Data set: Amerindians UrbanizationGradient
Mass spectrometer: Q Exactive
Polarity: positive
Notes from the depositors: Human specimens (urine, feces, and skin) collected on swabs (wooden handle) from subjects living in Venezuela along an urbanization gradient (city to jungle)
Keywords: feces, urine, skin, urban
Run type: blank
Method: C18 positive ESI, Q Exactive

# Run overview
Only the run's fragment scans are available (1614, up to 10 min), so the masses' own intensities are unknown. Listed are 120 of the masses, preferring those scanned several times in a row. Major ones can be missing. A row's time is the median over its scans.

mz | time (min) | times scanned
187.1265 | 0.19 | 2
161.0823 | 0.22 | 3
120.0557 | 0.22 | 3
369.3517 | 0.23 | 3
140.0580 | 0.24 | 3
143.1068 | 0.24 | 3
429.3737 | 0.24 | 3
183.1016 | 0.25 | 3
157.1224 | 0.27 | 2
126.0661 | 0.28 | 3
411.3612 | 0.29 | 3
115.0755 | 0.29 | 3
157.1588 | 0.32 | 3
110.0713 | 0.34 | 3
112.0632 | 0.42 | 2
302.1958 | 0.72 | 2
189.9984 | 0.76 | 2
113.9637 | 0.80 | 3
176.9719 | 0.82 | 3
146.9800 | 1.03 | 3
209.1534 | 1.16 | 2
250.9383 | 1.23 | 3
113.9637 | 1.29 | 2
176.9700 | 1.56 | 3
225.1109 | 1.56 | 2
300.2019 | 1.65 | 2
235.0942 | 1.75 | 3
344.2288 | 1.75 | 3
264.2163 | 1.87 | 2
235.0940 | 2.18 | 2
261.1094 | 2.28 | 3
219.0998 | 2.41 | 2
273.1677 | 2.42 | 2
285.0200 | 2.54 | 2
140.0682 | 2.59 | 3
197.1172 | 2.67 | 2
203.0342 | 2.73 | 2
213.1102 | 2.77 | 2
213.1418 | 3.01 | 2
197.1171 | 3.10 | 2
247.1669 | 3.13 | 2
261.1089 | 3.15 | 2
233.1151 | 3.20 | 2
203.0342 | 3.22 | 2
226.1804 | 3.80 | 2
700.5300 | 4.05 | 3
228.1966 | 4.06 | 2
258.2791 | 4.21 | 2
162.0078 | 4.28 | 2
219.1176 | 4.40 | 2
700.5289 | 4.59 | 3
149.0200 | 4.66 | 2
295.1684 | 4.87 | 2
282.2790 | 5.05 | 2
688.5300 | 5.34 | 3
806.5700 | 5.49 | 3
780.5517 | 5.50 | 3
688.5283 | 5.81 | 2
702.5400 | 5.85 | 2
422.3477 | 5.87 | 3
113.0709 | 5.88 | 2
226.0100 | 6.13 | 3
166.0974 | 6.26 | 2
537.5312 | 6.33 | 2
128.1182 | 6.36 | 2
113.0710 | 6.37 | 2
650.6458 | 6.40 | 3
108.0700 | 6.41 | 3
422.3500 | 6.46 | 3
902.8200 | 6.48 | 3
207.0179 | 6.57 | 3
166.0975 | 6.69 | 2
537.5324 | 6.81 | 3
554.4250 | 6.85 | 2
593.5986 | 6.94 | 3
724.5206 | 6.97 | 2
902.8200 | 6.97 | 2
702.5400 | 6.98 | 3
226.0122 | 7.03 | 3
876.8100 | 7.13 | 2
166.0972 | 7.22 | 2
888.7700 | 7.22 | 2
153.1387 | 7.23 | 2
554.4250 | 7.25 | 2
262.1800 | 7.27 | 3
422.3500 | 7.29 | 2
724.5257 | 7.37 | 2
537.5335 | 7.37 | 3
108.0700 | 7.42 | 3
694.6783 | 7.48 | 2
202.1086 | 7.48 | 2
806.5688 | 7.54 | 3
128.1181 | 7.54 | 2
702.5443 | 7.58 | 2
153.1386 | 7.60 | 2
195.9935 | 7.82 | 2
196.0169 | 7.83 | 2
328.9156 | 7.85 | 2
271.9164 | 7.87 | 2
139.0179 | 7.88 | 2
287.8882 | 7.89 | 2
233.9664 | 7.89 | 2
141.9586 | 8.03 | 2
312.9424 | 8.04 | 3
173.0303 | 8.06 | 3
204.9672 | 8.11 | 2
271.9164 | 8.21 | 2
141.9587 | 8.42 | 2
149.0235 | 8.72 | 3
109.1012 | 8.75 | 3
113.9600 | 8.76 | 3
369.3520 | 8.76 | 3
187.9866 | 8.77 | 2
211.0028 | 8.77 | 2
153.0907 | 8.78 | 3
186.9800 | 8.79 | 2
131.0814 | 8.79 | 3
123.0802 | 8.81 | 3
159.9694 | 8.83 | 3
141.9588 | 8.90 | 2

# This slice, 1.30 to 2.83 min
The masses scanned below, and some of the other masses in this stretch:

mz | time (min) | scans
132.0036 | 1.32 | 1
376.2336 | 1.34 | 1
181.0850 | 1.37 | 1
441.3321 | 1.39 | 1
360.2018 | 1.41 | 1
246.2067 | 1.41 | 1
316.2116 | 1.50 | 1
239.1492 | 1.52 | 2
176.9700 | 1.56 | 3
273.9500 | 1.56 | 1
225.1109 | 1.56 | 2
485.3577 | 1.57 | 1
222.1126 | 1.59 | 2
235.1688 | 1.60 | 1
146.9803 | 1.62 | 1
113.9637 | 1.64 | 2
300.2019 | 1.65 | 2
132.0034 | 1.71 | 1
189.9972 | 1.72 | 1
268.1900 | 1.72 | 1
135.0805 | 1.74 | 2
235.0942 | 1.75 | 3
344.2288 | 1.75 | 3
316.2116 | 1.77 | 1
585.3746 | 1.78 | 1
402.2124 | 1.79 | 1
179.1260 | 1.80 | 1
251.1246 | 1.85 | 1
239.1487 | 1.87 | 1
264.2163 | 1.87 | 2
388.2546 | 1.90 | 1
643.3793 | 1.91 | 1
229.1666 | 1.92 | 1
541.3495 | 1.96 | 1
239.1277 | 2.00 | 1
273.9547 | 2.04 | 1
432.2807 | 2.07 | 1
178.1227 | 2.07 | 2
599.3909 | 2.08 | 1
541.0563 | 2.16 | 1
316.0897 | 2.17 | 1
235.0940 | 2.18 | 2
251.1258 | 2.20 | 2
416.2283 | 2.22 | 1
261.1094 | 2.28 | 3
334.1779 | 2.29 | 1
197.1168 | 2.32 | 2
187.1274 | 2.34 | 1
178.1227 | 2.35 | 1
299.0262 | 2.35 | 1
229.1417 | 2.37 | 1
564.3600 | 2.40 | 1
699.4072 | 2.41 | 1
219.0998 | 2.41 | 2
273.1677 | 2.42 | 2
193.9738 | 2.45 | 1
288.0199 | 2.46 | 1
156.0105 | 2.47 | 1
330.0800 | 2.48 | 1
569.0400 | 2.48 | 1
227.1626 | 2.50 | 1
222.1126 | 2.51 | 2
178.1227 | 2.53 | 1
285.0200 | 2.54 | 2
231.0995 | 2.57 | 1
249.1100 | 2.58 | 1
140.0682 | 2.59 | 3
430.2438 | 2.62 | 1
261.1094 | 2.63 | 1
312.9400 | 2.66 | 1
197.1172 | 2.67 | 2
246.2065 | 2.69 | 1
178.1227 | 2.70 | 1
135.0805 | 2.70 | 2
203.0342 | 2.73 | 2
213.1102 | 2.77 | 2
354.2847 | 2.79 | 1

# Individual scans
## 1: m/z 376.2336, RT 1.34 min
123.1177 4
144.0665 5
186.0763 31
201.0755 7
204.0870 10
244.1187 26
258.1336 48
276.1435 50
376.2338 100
Ranked ion formulas (unconfirmed): C18H34NO7+ 0.88. If C18H34NO7+: assigned ions: 276.1435 C12H22NO6+, 258.1336 C12H20NO5+, 244.1187 C11H18NO5+, 204.0870 C8H14NO5+, 201.0755 C9H13O5+, 186.0763 C8H12NO4+, 123.1177 C9H15+.

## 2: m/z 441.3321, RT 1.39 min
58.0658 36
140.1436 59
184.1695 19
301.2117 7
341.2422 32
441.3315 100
Likely formula C24H44N2O5 ([M+H]+, ion C24H45N2O5+).
Annotated peaks: 441.3315 = C24H45N2O5+ (precursor); 301.2117 = C15H29N2O4+; 184.1695 = C11H22NO+; 140.1436 = C9H18N+; 58.0658 = C3H8N+

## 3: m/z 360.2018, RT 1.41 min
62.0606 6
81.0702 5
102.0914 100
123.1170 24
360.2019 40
Likely formula C17H29NO7 ([M+H]+, ion C17H30NO7+).
Annotated peaks: 360.2019 = C17H30NO7+ (precursor); 123.1170 = C9H15+; 102.0914 = C5H12NO+; 81.0702 = C6H9+; 62.0606 = C2H8NO+
Structure candidates for C17H29NO7 [M+H]+, most likely first: CC1(C)CC(OC(=O)CC(CC(=O)O)C(=O)O)CC(C)(C)N1CCO (in silico) 13%; none of these 87%

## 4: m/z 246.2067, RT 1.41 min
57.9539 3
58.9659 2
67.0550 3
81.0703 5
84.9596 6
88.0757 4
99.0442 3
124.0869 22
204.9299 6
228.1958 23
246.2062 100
Best ion formula, uncertain: C13H28NO3+.

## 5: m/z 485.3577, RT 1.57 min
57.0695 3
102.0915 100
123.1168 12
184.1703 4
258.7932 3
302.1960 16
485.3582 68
Likely CC1(C)CC(OC(=O)CCC(=O)OC2CC(C)(C)N(CCO)C(C)(C)C2)CC(C)(C)N1CCO (C26H48N2O6, [M+H]+). Class: Piperidines.
Annotated peaks: 485.3582 = C26H49N2O6+ (precursor); 302.1960 = C15H28NO5+; 123.1168 = C9H15+; 102.0915 = C5H12NO+
Structure candidates for C26H48N2O6 [M+H]+, most likely first: CC1(C)CC(OC(=O)CCC(=O)OC2CC(C)(C)N(CCO)C(C)(C)C2)CC(C)(C)N1CCO 71%; CCON1C(C)(C)CC(OC(=O)CCC(=O)OC2CC(C)(C)N(OCC)C(C)(C)C2)CC1(C)C 4%; none of these 25%

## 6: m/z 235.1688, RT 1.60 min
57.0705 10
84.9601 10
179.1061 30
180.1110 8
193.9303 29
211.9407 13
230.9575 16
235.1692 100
Tentatively 3,5-Ditert-butyl-4-hydroxybenzaldehyde, CC(C)(C)c1cc(C=O)cc(C(C)(C)C)c1O (C15H22O2, [M+H]+).

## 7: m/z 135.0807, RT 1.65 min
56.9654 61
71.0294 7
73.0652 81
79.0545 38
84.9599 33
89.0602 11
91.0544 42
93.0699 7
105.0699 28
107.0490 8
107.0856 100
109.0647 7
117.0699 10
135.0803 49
Composition C9H11O+; not identified further.
Annotated peaks: 135.0803 = C9H11O+ (precursor); 117.0699 = C9H9+; 109.0647 = C7H9O+; 107.0856 = C8H11+; 107.0490 = C7H7O+; 105.0699 = C8H9+; 93.0699 = C7H9+; 91.0544 = C7H7+; 79.0545 = C6H7+

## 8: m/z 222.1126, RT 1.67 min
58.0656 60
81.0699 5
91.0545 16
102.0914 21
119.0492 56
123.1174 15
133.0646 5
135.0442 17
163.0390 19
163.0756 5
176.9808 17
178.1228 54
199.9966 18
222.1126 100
Composition C12H16NO3+; not identified further.
Annotated peaks: 222.1126 = C12H16NO3+ (precursor); 178.1228 = C11H16NO+; 163.0756 = C10H11O2+; 163.0390 = C9H7O3+; 135.0442 = C8H7O2+; 133.0646 = C9H9O+; 123.1174 = C9H15+; 119.0492 = C8H7O+; 102.0914 = C5H12NO+; 91.0545 = C7H7+; 81.0699 = C6H9+; 58.0656 = C3H8N+
Structure candidates for C12H16NO3 [M]+, most likely first: C[N+](C)(C)CC(=O)c1ccc(C(=O)O)cc1 (in silico) 10%; C[N+](C)(C)C(C(=O)O)C(=O)c1ccccc1 (in silico) 10%; none of these 80%

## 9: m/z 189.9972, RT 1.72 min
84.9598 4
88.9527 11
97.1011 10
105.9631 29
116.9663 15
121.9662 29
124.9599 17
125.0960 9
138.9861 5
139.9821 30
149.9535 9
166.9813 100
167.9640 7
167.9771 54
Reads as inorganic or metal-containing ion.

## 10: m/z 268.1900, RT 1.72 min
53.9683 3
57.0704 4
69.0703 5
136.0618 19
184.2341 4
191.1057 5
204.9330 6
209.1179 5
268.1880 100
Low-mass fragments fit 136.0618 C5H6N5+, 69.0703 C5H9+, 57.0704 C4H9+. Possible markers: 136.0618 (protonated adenine).

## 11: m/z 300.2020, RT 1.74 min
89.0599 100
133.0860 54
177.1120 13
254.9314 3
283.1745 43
Hexaethylene glycol, OCCOCCOCCOCCOCCOCCO; C12H26O7, [M+NH4]+. No standard was run.
Annotated peaks: 283.1745 = C12H27O7+; 133.0860 = C6H13O3+; 89.0599 = C4H9O2+
Structure candidates for C12H26O7 [M+NH4]+, most likely first: Hexaethylene glycol, OCCOCCOCCOCCOCCOCCO 93%; none of these 7%

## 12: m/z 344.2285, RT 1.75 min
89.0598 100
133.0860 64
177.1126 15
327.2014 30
heptaethylene glycol, OCCOCCOCCOCCOCCOCCOCCO; C14H30O8, [M+NH4]+. No standard was run.
Annotated peaks: 327.2014 = C14H31O8+; 177.1126 = C8H17O4+; 133.0860 = C6H13O3+; 89.0598 = C4H9O2+
Structure candidates for C14H30O8 [M+NH4]+, most likely first: heptaethylene glycol, OCCOCCOCCOCCOCCOCCOCCO 96%; none of these 4%

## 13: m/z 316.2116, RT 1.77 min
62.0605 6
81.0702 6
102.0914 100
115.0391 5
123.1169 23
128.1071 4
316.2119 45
Likely formula C16H29NO5 ([M+H]+, ion C16H30NO5+). Class: Fatty Acyls.
Annotated peaks: 316.2119 = C16H30NO5+ (precursor); 123.1169 = C9H15+; 115.0391 = C5H7O3+; 102.0914 = C5H12NO+; 81.0702 = C6H9+; 62.0605 = C2H8NO+
Structure candidates for C16H29NO5 [M+H]+, most likely first: COC(=O)CCC(=O)OCCN1C(C)(C)CC(O)CC1(C)C 11%; CC1(C)CC(OC(=O)CCCC(=O)O)CC(C)(C)N1CCO (in silico) 3%; COC(=O)CCC(=O)OC1CC(C)(C)N(CCO)C(C)(C)C1 (in silico) 3%; none of these 83%

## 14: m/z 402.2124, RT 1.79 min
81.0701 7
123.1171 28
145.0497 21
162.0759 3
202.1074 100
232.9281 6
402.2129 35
Likely formula C19H31NO8 ([M+H]+, ion C19H32NO8+). Class: Carboxylic acids and derivatives.
Annotated peaks: 402.2129 = C19H32NO8+ (precursor); 202.1074 = C9H16NO4+; 145.0497 = C6H9O4+; 123.1171 = C9H15+; 81.0701 = C6H9+
Structure candidates for C19H31NO8 [M+H]+, most likely first: CC1(C)CC(OC(=O)CCC(=O)O)CC(C)(C)N1CCOC(=O)CCC(=O)O (in silico) 22%; none of these 78%

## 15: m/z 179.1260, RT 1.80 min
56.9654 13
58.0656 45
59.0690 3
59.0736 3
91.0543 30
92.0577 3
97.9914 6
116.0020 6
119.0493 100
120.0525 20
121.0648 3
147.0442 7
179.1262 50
Composition C11H16NO+; not identified further. What was isolated is the M+1 isotope of that ion.

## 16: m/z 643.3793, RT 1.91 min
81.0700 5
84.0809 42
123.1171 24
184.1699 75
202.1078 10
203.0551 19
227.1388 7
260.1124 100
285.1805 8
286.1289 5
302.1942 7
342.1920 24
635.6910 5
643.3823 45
Low-mass fragments fit 123.1171 C9H15+, 84.0809 C5H10N+, 81.0700 C6H9+. Possible markers: 84.0809 (lysine or pipecolate immonium). Ranked ion formulas (unconfirmed): C32H55N2O11+ 0.12.

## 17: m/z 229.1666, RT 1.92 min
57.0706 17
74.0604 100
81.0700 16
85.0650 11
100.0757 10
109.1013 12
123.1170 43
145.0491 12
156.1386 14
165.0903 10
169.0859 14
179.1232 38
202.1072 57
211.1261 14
Low-mass fragments fit 156.1386 C9H18NO+, 123.1170 C9H15+, 109.1013 C8H13+, 100.0757 C5H10NO+, 81.0700 C6H9+, 74.0604 C3H8NO+, 57.0706 C4H9+.

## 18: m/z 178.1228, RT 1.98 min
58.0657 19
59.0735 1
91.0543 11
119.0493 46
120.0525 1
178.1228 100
Composition C11H16NO+; not identified further.
Annotated peaks: 178.1228 = C11H16NO+ (precursor); 119.0493 = C8H7O+; 91.0543 = C7H7+; 58.0657 = C3H8N+
Structure candidates for C11H16NO [M]+, most likely first: (3-formylphenyl)methyl-trimethylazanium, C[N+](C)(C)Cc1cccc(C=O)c1 15%; (2-formylphenyl)methyl-trimethylazanium, C[N+](C)(C)Cc1ccccc1C=O 15%; trimethyl(phenacyl)azanium, C[N+](C)(C)CC(=O)c1ccccc1 15%; (4-formylphenyl)methyl-trimethylazanium, C[N+](C)(C)Cc1ccc(C=O)cc1 4%; none of these 51%

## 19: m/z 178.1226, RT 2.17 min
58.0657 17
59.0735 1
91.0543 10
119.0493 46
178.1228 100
Composition C11H16NO+; not identified further. Class: Benzene and substituted derivatives.
Annotated peaks: 178.1228 = C11H16NO+ (precursor); 119.0493 = C8H7O+; 91.0543 = C7H7+; 58.0657 = C3H8N+
Structure candidates for C11H16NO [M]+, most likely first: (3-formylphenyl)methyl-trimethylazanium, C[N+](C)(C)Cc1cccc(C=O)c1 15%; (2-formylphenyl)methyl-trimethylazanium, C[N+](C)(C)Cc1ccccc1C=O 15%; trimethyl(phenacyl)azanium, C[N+](C)(C)CC(=O)c1ccccc1 15%; (4-formylphenyl)methyl-trimethylazanium, C[N+](C)(C)Cc1ccc(C=O)cc1 4%; none of these 51%

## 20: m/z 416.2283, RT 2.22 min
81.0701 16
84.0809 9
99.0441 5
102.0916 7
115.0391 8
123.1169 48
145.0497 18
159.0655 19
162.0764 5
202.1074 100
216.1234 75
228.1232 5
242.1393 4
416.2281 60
Likely formula C20H33NO8 ([M+H]+, ion C20H34NO8+).
Annotated peaks: 416.2281 = C20H34NO8+ (precursor); 242.1393 = C12H20NO4+; 228.1232 = C11H18NO4+; 216.1234 = C10H18NO4+; 202.1074 = C9H16NO4+; 162.0764 = C6H12NO4+; 159.0655 = C7H11O4+; 145.0497 = C6H9O4+; 123.1169 = C9H15+; 115.0391 = C5H7O3+; 102.0916 = C5H12NO+; 99.0441 = C5H7O2+; 84.0809 = C5H10N+; 81.0701 = C6H9+

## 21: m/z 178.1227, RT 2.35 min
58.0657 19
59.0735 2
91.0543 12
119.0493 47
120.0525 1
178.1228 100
Composition C11H16NO+; not identified further. Class: Benzene and substituted derivatives.
Annotated peaks: 178.1228 = C11H16NO+ (precursor); 119.0493 = C8H7O+; 91.0543 = C7H7+; 58.0657 = C3H8N+
Structure candidates for C11H16NO [M]+, most likely first: (3-formylphenyl)methyl-trimethylazanium, C[N+](C)(C)Cc1cccc(C=O)c1 15%; (2-formylphenyl)methyl-trimethylazanium, C[N+](C)(C)Cc1ccccc1C=O 15%; trimethyl(phenacyl)azanium, C[N+](C)(C)CC(=O)c1ccccc1 15%; (4-formylphenyl)methyl-trimethylazanium, C[N+](C)(C)Cc1ccc(C=O)cc1 4%; none of these 51%

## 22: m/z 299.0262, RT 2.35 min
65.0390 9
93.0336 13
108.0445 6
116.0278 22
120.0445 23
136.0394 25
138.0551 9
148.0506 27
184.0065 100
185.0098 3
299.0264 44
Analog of sulfamethizole (Cc1nnc(NS(=O)(=O)c2ccc(N)cc2)s1); mass difference +27.9949, +CO. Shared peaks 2, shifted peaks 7. That gives C10H10N4O3S2 ([M+H]+). The link is tentative.
Annotated peaks: 299.0264 = C10H11N4O3S2+ (precursor); 184.0065 = C7H6NO3S+; 148.0506 = C7H6N3O+; 138.0551 = C7H8NO2+; 136.0394 = C7H6NO2+; 120.0445 = C7H6NO+; 116.0278 = C3H6N3S+; 108.0445 = C6H6NO+; 93.0336 = C6H5O+; 65.0390 = C5H5+

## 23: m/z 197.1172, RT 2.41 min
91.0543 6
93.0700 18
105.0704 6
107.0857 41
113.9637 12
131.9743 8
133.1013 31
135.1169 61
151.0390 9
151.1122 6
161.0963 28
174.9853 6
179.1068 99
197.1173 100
[M+H]+, C11H16O3, CC1(C)CC(O)CC2(C)OC(=O)C=C12, Loliolide [level 2] Regioisomers cannot be ruled out by MS2. (Organoheterocyclic compounds / Benzofurans).
Annotated peaks: 197.1173 = C11H17O3+ (precursor); 179.1068 = C11H15O2+; 161.0963 = C11H13O+; 151.1122 = C10H15O+; 135.1169 = C10H15+; 133.1013 = C10H13+; 107.0857 = C8H11+; 105.0704 = C8H9+; 93.0700 = C7H9+; 91.0543 = C7H7+

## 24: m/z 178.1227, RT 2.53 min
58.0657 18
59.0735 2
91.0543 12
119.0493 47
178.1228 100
Composition C11H16NO+; not identified further. Class: Benzene and substituted derivatives.
Annotated peaks: 178.1228 = C11H16NO+ (precursor); 119.0493 = C8H7O+; 91.0543 = C7H7+; 58.0657 = C3H8N+
Structure candidates for C11H16NO [M]+, most likely first: (3-formylphenyl)methyl-trimethylazanium, C[N+](C)(C)Cc1cccc(C=O)c1 31%; (2-formylphenyl)methyl-trimethylazanium, C[N+](C)(C)Cc1ccccc1C=O 27%; trimethyl(phenacyl)azanium, C[N+](C)(C)CC(=O)c1ccccc1 16%; (4-formylphenyl)methyl-trimethylazanium, C[N+](C)(C)Cc1ccc(C=O)cc1 4%; none of these 22%

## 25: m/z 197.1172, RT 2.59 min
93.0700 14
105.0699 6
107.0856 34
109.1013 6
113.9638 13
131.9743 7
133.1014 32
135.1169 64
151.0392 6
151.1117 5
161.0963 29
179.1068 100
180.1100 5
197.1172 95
[M+H]+, C11H16O3, CC1(C)CC(O)CC2(C)OC(=O)C=C12, Loliolide [level 2].
Annotated peaks: 197.1172 = C11H17O3+ (precursor); 179.1068 = C11H15O2+; 161.0963 = C11H13O+; 151.1117 = C10H15O+; 135.1169 = C10H15+; 133.1014 = C10H13+; 109.1013 = C8H13+; 107.0856 = C8H11+; 105.0699 = C8H9+; 93.0700 = C7H9+

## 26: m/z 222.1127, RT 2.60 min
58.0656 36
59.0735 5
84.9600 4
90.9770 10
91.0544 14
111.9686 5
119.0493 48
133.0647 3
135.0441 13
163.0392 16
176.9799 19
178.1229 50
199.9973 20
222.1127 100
Composition C12H16NO3+; not identified further.
Annotated peaks: 222.1127 = C12H16NO3+ (precursor); 178.1229 = C11H16NO+; 163.0392 = C9H7O3+; 135.0441 = C8H7O2+; 133.0647 = C9H9O+; 119.0493 = C8H7O+; 91.0544 = C7H7+; 58.0656 = C3H8N+
Structure candidates for C12H16NO3 [M]+, most likely first: C[N+](C)(C)CC(=O)c1ccc(C(=O)O)cc1 (in silico) 10%; C[N+](C)(C)C(C(=O)O)C(=O)c1ccccc1 (in silico) 10%; none of these 80%

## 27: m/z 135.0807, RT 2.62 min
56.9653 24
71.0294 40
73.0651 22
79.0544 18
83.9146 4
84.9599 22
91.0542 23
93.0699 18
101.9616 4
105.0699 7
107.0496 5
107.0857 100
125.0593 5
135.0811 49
Composition C9H11O+; not identified further.
Annotated peaks: 135.0811 = C9H11O+ (precursor); 107.0857 = C8H11+; 107.0496 = C7H7O+; 105.0699 = C8H9+; 93.0699 = C7H9+; 91.0542 = C7H7+; 79.0544 = C6H7+

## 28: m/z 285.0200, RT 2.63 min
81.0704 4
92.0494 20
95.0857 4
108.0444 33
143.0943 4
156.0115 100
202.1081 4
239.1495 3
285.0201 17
Sulfachloropyridazine, C10H9ClN4O2S, [M+H]+, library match (level 2). SMILES Nc1ccc(S(=O)(=O)Nc2ccc(Cl)nn2)cc1 Stereochemistry is not determined. Class: Benzenoids / Benzene and substituted derivatives.
Annotated peaks: 285.0201 = C10H10ClN4O2S+ (precursor); 156.0115 = C6H6NO2S+; 108.0444 = C6H6NO+; 92.0494 = C6H6N+

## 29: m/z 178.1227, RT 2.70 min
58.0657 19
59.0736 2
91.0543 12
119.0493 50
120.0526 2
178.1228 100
Composition C11H16NO+; not identified further. Class: Benzene and substituted derivatives.
Annotated peaks: 178.1228 = C11H16NO+ (precursor); 119.0493 = C8H7O+; 91.0543 = C7H7+; 58.0657 = C3H8N+
Structure candidates for C11H16NO [M]+, most likely first: (3-formylphenyl)methyl-trimethylazanium, C[N+](C)(C)Cc1cccc(C=O)c1 31%; (2-formylphenyl)methyl-trimethylazanium, C[N+](C)(C)Cc1ccccc1C=O 27%; trimethyl(phenacyl)azanium, C[N+](C)(C)CC(=O)c1ccccc1 16%; (4-formylphenyl)methyl-trimethylazanium, C[N+](C)(C)Cc1ccc(C=O)cc1 4%; none of these 22%

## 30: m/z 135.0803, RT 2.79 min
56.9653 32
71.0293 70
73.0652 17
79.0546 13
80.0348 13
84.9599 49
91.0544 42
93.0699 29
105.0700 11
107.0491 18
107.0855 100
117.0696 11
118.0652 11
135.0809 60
Composition C9H11O+; not identified further.
Annotated peaks: 135.0809 = C9H11O+ (precursor); 117.0696 = C9H9+; 107.0855 = C8H11+; 107.0491 = C7H7O+; 105.0700 = C8H9+; 93.0699 = C7H9+; 91.0544 = C7H7+; 79.0546 = C6H7+
Structure candidates for C9H10O [M+H]+, most likely first: Cinnamic alcohol, OCC=Cc1ccccc1 9%; 2-Phenylpropanal, CC(C=O)c1ccccc1 5%; none of these 86%

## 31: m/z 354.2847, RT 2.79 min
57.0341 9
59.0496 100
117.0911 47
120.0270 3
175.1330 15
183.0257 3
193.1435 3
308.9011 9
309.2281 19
Likely formula C17H36O6 ([M+NH4]+, ion C17H40NO6+).
Annotated peaks: 309.2281 = C15H33O6+; 175.1330 = C9H19O3+; 117.0911 = C6H13O2+; 59.0496 = C3H7O+; 57.0341 = C3H5O+
Structure candidates for C17H36O6 [M+NH4]+, most likely first: CCOCC(C)OCC(C)OCC(C)OCC(C)OCC(C)O 46%; CCOC(C)COC(C)COC(C)COC(C)COC(C)CO 29%; none of these 25%

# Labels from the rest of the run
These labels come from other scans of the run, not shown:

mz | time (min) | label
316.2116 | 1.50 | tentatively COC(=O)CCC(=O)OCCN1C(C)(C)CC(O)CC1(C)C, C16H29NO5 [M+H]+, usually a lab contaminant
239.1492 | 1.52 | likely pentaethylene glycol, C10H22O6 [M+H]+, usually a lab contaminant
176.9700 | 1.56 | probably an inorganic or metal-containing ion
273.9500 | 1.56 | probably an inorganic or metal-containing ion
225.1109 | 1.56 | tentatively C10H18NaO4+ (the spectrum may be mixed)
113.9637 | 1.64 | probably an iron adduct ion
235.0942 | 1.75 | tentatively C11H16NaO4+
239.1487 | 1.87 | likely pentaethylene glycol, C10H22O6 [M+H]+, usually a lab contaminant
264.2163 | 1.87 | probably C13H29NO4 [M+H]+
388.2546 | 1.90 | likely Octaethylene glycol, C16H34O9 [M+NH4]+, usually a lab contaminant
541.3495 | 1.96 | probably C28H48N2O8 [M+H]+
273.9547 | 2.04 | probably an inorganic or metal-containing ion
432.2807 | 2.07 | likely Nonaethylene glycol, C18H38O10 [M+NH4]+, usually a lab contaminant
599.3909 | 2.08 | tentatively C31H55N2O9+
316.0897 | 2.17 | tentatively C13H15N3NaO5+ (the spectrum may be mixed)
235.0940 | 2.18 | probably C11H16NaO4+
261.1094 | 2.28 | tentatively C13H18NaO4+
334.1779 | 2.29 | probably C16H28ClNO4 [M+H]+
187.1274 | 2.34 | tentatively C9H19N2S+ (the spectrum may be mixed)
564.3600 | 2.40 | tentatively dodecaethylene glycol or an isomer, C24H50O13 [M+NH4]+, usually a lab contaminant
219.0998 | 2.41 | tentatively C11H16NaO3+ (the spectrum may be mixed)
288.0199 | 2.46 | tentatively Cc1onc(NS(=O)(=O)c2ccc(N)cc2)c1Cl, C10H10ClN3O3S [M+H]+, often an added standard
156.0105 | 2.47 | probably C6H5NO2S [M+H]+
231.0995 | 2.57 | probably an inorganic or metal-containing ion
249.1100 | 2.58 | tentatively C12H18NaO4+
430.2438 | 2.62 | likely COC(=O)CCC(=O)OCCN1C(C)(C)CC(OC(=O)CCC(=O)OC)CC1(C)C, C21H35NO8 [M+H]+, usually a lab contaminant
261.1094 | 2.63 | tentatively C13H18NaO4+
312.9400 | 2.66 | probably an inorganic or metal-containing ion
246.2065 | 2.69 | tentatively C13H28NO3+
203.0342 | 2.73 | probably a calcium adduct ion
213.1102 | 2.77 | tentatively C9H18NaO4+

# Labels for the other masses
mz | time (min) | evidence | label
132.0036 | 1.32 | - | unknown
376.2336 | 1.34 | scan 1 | unknown
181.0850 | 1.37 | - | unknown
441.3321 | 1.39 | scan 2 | probably C24H44N2O5 [M+H]+
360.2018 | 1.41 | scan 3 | probably C17H29NO7 [M+H]+
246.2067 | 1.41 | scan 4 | tentatively C13H28NO3+
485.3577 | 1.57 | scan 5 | likely CC1(C)CC(OC(=O)CCC(=O)OC2CC(C)(C)N(CCO)C(C)(C)C2)CC(C)(C)N1CCO, C26H48N2O6 [M+H]+, usually a lab contaminant
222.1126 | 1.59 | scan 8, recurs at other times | C12H16NO3+ (perhaps background, or a peak's tail)
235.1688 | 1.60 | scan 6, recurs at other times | tentatively 3,5-Ditert-butyl-4-hydroxybenzaldehyde, C15H22O2 [M+H]+, usually a lab contaminant (perhaps background, or a peak's tail)
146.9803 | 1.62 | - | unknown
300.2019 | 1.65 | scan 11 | Hexaethylene glycol, C12H26O7 [M+NH4]+, usually a lab contaminant
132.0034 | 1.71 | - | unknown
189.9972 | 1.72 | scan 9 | probably an inorganic or metal-containing ion
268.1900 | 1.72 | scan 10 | unknown
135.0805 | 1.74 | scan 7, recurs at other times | C9H11O+ (perhaps background, or a peak's tail)
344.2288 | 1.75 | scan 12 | heptaethylene glycol, C14H30O8 [M+NH4]+, usually a lab contaminant
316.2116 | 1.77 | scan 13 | probably C16H29NO5 [M+H]+
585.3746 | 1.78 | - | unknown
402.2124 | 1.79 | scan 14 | probably C19H31NO8 [M+H]+
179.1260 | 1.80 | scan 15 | perhaps an isotope peak of C11H16NO+
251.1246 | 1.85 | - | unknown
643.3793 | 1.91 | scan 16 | unknown
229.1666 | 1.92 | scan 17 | unknown
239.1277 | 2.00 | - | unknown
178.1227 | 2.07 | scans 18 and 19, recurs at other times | C11H16NO+ (perhaps background, or a peak's tail)
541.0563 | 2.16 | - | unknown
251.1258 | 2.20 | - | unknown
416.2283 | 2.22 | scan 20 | probably C20H33NO8 [M+H]+
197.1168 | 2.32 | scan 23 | putatively Loliolide, C11H16O3 [M+H]+
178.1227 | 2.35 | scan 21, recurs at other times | C11H16NO+ (perhaps background, or a peak's tail)
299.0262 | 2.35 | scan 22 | probably C10H10N4O3S2 [M+H]+
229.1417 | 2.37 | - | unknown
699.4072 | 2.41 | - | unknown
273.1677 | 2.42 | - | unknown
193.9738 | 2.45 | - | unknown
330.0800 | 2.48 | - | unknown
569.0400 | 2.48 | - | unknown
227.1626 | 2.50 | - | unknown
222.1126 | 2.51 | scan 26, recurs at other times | C12H16NO3+ (perhaps background, or a peak's tail)
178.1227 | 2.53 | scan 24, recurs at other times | C11H16NO+ (perhaps background, or a peak's tail)
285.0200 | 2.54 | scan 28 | putatively Sulfachloropyridazine, C10H9ClN4O2S [M+H]+, often an added standard
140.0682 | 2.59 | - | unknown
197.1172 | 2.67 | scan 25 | putatively Loliolide, C11H16O3 [M+H]+
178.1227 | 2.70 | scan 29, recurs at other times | C11H16NO+ (perhaps background, or a peak's tail)
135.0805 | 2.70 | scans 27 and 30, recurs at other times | C9H11O+ (perhaps background, or a peak's tail)
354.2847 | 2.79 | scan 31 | probably C17H36O6 [M+NH4]+